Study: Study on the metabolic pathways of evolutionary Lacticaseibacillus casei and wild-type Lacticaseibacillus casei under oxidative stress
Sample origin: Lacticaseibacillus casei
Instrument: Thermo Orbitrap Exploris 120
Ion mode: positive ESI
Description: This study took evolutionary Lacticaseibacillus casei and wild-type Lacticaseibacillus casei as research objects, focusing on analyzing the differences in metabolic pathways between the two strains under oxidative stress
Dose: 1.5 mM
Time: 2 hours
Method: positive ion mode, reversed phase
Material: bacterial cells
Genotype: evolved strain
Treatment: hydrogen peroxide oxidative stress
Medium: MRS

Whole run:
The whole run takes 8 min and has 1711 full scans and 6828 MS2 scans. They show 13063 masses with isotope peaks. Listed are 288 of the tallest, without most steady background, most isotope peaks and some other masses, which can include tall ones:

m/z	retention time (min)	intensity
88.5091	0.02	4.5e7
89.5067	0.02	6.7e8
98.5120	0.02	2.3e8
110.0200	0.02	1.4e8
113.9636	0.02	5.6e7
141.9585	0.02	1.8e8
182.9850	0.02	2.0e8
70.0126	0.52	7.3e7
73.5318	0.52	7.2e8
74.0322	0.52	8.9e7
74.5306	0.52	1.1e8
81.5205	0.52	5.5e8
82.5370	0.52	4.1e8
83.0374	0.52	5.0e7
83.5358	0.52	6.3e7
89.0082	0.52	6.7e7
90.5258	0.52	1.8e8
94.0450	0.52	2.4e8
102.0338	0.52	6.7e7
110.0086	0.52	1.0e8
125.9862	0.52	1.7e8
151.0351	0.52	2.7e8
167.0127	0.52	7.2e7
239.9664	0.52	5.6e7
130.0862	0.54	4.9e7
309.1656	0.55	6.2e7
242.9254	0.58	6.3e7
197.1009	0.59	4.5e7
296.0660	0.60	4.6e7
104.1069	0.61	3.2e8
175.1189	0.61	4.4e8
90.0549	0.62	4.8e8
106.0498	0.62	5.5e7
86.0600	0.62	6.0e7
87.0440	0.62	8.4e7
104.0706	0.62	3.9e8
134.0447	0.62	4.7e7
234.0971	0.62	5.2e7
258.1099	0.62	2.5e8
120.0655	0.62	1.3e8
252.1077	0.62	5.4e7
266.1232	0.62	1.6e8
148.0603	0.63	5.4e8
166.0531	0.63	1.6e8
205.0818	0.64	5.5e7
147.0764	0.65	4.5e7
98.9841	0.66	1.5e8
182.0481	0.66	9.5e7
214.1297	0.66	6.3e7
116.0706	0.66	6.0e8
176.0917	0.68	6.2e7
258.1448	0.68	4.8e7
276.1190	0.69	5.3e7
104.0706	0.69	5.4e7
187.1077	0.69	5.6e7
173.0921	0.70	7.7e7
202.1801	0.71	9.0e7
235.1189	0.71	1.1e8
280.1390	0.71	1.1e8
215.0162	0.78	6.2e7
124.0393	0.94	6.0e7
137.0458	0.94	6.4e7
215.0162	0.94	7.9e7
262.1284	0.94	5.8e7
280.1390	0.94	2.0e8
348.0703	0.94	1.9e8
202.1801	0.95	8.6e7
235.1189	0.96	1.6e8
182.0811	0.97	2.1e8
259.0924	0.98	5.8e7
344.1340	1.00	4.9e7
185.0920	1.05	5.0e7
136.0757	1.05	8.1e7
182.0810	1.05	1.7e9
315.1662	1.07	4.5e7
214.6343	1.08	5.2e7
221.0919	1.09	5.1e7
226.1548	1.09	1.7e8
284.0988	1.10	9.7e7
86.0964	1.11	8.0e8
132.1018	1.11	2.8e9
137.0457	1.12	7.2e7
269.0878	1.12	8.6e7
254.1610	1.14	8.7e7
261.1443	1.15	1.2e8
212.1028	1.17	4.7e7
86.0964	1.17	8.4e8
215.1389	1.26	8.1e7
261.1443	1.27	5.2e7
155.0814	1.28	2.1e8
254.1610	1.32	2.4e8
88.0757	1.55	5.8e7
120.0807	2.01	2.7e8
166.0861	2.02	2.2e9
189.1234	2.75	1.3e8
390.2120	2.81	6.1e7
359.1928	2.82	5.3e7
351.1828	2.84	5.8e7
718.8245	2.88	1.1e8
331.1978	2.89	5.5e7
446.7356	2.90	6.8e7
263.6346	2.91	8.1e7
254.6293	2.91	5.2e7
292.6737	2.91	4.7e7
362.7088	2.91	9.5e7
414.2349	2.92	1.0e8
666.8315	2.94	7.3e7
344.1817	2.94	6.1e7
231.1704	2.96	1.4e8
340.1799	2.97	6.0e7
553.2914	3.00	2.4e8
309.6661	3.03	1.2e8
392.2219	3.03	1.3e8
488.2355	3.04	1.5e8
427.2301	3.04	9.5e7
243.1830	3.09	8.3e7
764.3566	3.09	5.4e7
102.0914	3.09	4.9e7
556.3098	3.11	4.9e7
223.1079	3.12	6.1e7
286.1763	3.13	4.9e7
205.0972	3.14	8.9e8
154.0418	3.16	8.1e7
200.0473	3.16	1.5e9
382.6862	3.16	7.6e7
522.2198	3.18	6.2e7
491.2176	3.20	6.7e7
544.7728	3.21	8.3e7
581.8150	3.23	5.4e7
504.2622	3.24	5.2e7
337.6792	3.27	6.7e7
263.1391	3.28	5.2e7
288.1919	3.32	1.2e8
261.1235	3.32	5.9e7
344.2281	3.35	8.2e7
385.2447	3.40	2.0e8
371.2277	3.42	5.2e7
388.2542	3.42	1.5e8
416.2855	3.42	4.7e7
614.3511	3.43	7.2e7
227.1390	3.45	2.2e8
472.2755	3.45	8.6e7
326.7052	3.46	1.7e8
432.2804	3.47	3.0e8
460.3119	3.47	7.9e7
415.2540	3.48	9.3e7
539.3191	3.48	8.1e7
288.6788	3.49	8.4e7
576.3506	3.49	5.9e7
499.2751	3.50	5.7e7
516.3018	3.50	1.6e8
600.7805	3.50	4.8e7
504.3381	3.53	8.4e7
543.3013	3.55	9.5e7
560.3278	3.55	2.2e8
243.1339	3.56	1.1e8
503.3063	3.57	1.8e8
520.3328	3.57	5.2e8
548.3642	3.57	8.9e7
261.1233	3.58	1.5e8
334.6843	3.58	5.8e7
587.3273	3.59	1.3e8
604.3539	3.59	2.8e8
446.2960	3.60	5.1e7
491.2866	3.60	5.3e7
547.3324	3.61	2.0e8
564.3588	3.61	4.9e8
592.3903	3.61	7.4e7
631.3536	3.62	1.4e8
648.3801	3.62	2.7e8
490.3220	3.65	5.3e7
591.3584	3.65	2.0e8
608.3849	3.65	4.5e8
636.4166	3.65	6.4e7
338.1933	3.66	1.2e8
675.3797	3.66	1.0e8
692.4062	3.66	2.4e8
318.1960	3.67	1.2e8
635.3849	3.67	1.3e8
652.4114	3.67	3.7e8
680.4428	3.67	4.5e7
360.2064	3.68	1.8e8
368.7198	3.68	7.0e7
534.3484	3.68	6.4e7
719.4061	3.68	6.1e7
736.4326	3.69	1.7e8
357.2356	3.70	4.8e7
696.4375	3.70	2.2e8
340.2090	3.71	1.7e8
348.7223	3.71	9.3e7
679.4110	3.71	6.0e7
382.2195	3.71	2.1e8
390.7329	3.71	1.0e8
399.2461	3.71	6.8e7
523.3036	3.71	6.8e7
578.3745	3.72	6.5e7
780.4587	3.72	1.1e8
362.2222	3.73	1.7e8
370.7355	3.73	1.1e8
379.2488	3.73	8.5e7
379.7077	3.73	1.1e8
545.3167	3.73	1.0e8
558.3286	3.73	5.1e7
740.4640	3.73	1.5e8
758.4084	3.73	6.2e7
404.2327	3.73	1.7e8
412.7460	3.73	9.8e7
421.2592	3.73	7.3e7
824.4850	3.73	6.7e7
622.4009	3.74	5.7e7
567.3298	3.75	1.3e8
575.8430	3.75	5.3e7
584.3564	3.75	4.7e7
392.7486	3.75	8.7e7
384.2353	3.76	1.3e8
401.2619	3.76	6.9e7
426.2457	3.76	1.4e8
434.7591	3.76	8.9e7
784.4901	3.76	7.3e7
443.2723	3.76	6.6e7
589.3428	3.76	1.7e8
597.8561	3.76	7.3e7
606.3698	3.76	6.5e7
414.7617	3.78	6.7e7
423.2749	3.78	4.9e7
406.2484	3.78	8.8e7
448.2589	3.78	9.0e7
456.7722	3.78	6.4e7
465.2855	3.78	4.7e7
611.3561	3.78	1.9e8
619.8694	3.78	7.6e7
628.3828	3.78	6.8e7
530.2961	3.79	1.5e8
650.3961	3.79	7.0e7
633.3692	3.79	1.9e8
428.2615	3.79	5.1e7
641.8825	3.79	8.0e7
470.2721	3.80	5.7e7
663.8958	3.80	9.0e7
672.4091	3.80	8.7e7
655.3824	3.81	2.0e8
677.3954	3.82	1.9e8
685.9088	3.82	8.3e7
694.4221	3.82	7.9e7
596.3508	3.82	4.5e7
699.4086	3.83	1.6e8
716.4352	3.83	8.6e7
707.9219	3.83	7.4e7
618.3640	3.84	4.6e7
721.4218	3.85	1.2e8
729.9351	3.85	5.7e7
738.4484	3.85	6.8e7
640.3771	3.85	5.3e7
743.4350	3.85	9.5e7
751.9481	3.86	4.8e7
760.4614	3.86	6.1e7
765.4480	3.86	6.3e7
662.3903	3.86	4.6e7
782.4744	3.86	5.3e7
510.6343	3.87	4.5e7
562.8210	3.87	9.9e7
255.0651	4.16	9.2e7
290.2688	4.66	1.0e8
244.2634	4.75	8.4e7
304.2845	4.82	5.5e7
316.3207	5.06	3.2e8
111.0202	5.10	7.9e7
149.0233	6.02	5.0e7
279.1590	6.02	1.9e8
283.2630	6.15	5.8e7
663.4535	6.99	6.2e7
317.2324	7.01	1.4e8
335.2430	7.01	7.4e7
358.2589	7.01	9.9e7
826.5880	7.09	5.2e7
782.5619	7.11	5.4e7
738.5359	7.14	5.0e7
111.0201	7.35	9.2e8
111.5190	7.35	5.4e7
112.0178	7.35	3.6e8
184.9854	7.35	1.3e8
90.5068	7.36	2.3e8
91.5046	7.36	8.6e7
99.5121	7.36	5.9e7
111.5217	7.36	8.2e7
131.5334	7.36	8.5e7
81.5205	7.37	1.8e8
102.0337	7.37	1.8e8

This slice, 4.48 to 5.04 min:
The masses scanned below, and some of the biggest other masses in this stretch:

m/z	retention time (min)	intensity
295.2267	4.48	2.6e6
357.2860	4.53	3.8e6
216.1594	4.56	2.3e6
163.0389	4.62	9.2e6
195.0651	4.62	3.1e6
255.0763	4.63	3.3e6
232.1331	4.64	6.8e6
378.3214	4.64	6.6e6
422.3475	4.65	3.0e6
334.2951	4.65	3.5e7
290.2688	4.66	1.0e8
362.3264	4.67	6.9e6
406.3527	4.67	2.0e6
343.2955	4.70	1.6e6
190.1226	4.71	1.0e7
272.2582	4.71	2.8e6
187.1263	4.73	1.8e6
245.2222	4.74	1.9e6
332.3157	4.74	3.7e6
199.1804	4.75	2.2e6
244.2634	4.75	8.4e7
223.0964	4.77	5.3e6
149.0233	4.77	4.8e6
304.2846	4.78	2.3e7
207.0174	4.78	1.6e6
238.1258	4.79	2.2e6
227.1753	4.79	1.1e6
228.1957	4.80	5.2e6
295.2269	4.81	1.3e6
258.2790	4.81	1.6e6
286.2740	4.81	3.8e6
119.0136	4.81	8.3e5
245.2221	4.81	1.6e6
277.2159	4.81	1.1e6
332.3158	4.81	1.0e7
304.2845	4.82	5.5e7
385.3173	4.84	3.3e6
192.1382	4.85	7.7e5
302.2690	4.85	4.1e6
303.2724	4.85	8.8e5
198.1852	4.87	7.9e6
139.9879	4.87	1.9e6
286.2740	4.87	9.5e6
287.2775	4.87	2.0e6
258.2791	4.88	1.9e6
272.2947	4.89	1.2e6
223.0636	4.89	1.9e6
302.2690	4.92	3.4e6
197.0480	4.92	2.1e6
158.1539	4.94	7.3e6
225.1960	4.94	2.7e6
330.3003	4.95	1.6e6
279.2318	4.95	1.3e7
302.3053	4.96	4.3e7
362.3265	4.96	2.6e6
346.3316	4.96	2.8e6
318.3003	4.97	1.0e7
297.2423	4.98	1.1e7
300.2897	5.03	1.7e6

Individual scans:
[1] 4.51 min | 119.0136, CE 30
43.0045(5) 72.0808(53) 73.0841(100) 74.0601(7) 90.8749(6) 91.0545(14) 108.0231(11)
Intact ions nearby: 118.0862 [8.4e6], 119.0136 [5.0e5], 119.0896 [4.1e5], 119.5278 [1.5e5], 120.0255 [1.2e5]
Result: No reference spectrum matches. No formula scored well. The spectrum may be mixed.

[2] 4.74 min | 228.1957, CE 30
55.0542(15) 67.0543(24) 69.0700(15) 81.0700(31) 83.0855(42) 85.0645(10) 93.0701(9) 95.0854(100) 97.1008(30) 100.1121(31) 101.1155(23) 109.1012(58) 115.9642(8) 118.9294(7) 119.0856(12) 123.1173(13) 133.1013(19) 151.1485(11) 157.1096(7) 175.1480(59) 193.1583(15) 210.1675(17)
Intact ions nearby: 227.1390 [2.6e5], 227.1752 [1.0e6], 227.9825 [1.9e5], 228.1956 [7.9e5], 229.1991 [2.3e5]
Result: Ion formula C13H26NO2+; adduct and structure open.

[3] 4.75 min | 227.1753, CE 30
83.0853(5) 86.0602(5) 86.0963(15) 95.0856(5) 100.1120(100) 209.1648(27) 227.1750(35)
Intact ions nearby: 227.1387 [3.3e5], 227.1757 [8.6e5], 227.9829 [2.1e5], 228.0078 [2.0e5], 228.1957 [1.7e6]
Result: Ion formula C12H23N2O2+; adduct and structure open.

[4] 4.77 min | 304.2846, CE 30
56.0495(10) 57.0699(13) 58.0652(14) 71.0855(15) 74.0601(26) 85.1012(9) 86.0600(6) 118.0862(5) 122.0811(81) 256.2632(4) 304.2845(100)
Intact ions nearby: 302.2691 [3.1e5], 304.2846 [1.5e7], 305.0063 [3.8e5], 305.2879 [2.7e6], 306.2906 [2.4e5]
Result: Ion formula C17H38NO3+; adduct and structure open.

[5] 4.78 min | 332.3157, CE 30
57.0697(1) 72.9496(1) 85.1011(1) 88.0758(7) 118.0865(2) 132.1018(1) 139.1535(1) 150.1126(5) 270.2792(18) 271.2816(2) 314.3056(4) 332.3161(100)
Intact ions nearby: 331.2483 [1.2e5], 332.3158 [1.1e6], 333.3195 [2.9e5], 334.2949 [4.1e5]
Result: Likely formula C19H41NO3 ([M+H]+, ion C19H42NO3+). Likely class: Organonitrogen compounds.
Structure candidates, most likely first: CCCCCCCCCCCCCN(CCO)CCOCCO as [M+H]+ (in silico): 19%; tris(2-hydroxyethyl)-tridecylazanium, CCCCCCCCCCCCC[N+](CCO)(CCO)CCO as [M]+: 8%; none of these: 73%

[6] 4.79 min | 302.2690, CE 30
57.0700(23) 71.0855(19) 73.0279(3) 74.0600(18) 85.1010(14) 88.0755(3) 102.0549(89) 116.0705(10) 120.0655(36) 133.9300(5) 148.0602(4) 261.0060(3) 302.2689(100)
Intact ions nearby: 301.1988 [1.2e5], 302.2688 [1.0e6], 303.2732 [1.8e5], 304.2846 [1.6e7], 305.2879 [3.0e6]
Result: Likely formula C17H35NO3 ([M+H]+, ion C17H36NO3+).

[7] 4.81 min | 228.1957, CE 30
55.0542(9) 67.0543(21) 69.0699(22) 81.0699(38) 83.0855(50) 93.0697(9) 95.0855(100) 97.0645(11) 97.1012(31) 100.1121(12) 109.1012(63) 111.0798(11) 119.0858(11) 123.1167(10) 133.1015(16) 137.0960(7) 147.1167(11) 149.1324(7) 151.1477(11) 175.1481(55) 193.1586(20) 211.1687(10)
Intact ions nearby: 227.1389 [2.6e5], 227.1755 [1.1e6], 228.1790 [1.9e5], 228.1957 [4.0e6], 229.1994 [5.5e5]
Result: Ion formula C13H26NO2+; adduct and structure open.

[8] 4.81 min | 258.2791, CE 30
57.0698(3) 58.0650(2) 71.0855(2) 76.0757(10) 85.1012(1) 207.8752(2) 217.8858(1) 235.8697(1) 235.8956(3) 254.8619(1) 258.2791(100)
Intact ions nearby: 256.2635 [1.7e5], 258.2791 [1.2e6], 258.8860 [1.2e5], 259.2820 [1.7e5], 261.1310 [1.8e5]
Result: Ion formula C16H36NO+; adduct and structure open.

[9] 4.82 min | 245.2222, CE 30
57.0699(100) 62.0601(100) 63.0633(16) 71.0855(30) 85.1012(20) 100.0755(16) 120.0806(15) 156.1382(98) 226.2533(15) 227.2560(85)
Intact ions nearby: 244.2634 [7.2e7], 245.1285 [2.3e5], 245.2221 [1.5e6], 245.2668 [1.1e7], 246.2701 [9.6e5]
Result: Best ion formula, uncertain: C13H29N2O2+. A better scan would help confirm this. The spectrum may be mixed.
Structure candidates for C13H28N2O2 [M+H]+, most likely first: 2-amino-N-hexyl-N-(2-hydroxyethyl)-3-methylbutanamide, CCCCCCN(CCO)C(=O)C(N)C(C)C: 10%; none of these: 90%

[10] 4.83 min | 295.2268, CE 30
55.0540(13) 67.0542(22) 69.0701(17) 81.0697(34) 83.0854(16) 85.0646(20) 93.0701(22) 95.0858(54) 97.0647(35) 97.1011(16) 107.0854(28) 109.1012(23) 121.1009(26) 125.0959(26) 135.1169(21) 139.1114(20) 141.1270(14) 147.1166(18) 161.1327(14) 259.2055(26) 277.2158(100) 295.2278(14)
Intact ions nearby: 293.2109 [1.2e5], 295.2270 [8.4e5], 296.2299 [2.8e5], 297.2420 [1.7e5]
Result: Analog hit: FA 18:1;O2 | [M+H-H2O]+ | delta -2.0157 | -H2. That gives C18H31O3+. The formula is firmer than the structure.

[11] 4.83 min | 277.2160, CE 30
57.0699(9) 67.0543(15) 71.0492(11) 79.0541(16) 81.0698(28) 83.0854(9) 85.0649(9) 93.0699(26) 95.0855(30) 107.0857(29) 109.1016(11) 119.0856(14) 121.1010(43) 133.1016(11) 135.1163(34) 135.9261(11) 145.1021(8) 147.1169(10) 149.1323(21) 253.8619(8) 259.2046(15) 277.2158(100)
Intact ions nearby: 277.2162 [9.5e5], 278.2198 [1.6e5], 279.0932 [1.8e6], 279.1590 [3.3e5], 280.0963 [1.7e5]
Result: Elutes with scan 10, which has this ion among its fragments, so it may be a piece formed before the scan. Without that clue: Ion formula C18H29O2+; adduct and structure open.

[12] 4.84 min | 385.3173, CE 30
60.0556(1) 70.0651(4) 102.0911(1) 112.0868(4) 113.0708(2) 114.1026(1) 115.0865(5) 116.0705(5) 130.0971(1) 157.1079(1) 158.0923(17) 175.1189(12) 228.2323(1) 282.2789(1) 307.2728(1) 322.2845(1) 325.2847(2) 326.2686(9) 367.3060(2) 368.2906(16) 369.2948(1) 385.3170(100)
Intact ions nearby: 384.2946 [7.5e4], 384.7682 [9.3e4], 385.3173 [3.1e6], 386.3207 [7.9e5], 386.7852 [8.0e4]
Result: Likely formula C20H40N4O3 ([M+H]+, ion C20H41N4O3+). Likely class: Carboxylic acids and derivatives.
Structure candidates for C20H40N4O3 [M+H]+, most likely first: C14:0 N-Acyl Arginine, CCCCCCCCCCCCCC(=O)NC(CCCN=C(N)N)C(=O)O: 21%; none of these: 79%

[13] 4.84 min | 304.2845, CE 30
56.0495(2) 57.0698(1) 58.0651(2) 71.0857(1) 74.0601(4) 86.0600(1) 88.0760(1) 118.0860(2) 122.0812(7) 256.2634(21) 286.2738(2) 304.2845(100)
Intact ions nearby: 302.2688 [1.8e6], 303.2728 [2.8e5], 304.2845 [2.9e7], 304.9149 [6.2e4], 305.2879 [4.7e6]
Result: Tentatively N,N-bis(2-hydroxyethyl)tridecan-1-amine oxide, CCCCCCCCCCCCC[N+]([O-])(CCO)CCO or a related isomer (C17H37NO3, [M+H]+).

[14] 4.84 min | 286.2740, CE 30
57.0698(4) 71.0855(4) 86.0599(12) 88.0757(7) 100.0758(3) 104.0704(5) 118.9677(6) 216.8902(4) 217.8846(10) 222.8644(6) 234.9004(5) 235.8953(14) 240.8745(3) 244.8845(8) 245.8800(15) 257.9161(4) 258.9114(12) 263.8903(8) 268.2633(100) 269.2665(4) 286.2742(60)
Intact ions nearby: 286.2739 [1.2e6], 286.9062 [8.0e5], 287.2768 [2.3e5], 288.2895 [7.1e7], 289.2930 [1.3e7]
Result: Ion formula C17H36NO2+; adduct and structure open.

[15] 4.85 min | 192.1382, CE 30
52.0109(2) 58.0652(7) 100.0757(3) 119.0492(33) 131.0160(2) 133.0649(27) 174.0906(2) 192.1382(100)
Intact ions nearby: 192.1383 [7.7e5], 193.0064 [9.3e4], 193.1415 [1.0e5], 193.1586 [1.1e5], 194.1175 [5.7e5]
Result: [M+H]+ of C12H17NO, probably DEET, CCN(CC)C(=O)c1cccc(C)c1.
Structure candidates for C12H17NO [M+H]+, most likely first: DEET, CCN(CC)C(=O)c1cccc(C)c1: 83%; N,N-diethyl-4-methylbenzamide, CCN(CC)C(=O)c1ccc(C)cc1: 3%; none of these: 14%

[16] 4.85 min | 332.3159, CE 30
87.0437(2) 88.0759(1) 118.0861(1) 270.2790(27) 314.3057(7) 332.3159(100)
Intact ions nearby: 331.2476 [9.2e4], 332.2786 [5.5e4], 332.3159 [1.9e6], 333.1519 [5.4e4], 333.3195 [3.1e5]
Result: Likely formula C19H41NO3 ([M+H]+, ion C19H42NO3+).
Structure candidates for C19H41NO3 [M+H]+, most likely first: CCCCCCCCCCCCCN(CCO)CCOCCO (in silico): 16%; none of these: 84%

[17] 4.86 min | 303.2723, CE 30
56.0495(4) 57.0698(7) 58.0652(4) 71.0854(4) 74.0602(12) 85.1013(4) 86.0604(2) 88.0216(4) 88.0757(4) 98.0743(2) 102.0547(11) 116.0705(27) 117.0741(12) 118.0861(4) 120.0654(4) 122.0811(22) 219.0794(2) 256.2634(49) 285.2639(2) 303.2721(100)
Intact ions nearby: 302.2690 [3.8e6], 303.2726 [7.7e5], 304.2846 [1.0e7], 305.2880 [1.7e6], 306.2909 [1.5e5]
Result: Likely formula C17H35NO3 ([M+H]+, ion C17H36NO3+). The selected precursor is its M+1 isotope peak.

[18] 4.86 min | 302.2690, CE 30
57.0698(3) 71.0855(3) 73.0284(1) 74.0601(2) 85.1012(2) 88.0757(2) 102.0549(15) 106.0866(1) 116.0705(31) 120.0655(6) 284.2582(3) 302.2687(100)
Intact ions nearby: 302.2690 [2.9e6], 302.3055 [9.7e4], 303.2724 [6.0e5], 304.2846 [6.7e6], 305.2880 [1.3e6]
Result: Likely formula C17H35NO3 ([M+H]+, ion C17H36NO3+).

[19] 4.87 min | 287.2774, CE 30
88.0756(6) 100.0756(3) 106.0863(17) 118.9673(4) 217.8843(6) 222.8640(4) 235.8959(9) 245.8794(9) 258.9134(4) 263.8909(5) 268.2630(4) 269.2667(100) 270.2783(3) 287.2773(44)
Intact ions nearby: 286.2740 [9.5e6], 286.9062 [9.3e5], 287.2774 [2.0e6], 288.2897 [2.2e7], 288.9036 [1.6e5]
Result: Ion formula C17H36NO2+; adduct and structure open. The selected precursor is its M+1 isotope peak.

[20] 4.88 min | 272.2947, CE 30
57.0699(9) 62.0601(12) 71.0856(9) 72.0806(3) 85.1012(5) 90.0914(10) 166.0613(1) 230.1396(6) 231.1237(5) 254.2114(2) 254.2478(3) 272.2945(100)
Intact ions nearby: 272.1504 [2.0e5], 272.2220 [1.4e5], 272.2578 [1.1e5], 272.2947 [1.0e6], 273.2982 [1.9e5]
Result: Likely formula C17H37NO ([M+H]+, ion C17H38NO+).
Structure candidates for C17H37NO [M+H]+, most likely first: CCCCCCCCCCCCCC(C)NCCO (in silico): 17%; none of these: 83%

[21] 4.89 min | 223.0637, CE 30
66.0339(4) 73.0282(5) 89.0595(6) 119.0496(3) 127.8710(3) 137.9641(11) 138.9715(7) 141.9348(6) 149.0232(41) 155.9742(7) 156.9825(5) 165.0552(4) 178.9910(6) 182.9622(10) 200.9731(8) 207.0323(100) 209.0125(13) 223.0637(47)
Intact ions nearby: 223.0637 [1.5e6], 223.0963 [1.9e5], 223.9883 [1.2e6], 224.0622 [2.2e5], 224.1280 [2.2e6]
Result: Reads as siloxane background ion.

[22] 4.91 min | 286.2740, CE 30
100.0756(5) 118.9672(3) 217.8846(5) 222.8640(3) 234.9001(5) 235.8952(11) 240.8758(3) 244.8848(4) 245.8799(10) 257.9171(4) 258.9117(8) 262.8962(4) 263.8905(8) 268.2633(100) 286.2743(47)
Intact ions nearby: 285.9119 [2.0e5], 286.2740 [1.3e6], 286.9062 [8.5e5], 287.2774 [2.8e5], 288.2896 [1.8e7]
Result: Likely formula C17H35NO2 ([M+H]+, ion C17H36NO2+).

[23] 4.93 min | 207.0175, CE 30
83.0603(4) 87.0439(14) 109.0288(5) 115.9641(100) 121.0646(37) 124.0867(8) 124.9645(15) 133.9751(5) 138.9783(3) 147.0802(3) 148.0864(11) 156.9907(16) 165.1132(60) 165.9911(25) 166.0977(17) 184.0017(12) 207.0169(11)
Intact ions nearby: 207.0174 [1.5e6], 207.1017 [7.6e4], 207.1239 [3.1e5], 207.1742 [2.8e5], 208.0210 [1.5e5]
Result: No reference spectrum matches. No formula scored well. Low-mass fragments fit 87.0439 C4H7O2+.

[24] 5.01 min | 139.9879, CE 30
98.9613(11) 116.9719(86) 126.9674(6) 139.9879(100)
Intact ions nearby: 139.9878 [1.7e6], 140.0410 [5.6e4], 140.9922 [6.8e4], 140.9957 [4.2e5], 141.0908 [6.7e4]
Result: Reads as inorganic or metal-containing ion.

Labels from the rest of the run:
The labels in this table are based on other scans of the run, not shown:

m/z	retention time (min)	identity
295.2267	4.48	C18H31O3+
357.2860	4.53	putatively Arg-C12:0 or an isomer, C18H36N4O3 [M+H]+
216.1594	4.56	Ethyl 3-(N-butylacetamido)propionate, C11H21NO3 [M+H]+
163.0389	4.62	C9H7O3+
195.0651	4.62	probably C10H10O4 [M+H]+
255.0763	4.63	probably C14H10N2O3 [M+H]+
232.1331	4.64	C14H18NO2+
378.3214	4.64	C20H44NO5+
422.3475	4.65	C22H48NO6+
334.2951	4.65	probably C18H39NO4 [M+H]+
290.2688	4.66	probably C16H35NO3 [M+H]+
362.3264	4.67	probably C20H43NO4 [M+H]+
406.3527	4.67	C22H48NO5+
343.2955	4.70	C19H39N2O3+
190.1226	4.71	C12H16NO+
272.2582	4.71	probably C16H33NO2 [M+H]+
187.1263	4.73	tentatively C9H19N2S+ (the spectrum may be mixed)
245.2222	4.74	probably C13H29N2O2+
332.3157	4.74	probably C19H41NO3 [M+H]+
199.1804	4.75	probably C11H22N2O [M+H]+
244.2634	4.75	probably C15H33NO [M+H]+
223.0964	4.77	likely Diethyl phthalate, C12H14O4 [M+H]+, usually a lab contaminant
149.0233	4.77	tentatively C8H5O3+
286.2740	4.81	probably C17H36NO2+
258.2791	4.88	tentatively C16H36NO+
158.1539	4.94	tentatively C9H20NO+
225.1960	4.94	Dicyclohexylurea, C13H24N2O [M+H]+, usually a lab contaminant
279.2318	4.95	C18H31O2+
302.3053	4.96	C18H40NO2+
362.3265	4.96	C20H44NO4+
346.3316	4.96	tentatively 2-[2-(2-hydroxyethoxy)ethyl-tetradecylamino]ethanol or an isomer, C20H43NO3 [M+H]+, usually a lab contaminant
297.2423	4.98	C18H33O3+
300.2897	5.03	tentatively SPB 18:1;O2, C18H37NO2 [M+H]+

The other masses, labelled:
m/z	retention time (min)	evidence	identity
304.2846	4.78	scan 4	C17H38NO3+
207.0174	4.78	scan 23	not assigned
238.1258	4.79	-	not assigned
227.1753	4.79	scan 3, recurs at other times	C12H23N2O2+ (perhaps background, or a peak's tail)
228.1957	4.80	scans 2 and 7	C13H26NO2+
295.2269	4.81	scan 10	C18H31O3+
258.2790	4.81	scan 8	C16H36NO+
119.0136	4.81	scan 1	not assigned
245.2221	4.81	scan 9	tentatively C13H29N2O2+ (the spectrum may be mixed)
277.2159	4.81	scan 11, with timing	C18H29O2+, probably an in-source fragment of the molecule that gives 295.2269 (C18H31O3+)
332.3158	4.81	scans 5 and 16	probably C19H41NO3 [M+H]+
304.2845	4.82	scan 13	tentatively N,N-bis(2-hydroxyethyl)tridecan-1-amine oxide or an isomer, C17H37NO3 [M+H]+, usually a lab contaminant
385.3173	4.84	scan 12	probably C20H40N4O3 [M+H]+
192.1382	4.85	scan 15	likely DEET, C12H17NO [M+H]+
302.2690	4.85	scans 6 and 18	probably C17H35NO3 [M+H]+
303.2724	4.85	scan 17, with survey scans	probably an isotope peak of 302.2690
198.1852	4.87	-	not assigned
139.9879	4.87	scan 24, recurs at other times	probably an inorganic or metal-containing ion (perhaps background, or a peak's tail)
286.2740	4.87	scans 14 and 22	probably C17H35NO2 [M+H]+
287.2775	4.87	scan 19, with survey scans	probably an isotope peak of 286.2740
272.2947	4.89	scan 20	probably C17H37NO [M+H]+
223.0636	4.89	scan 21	probably a siloxane background ion
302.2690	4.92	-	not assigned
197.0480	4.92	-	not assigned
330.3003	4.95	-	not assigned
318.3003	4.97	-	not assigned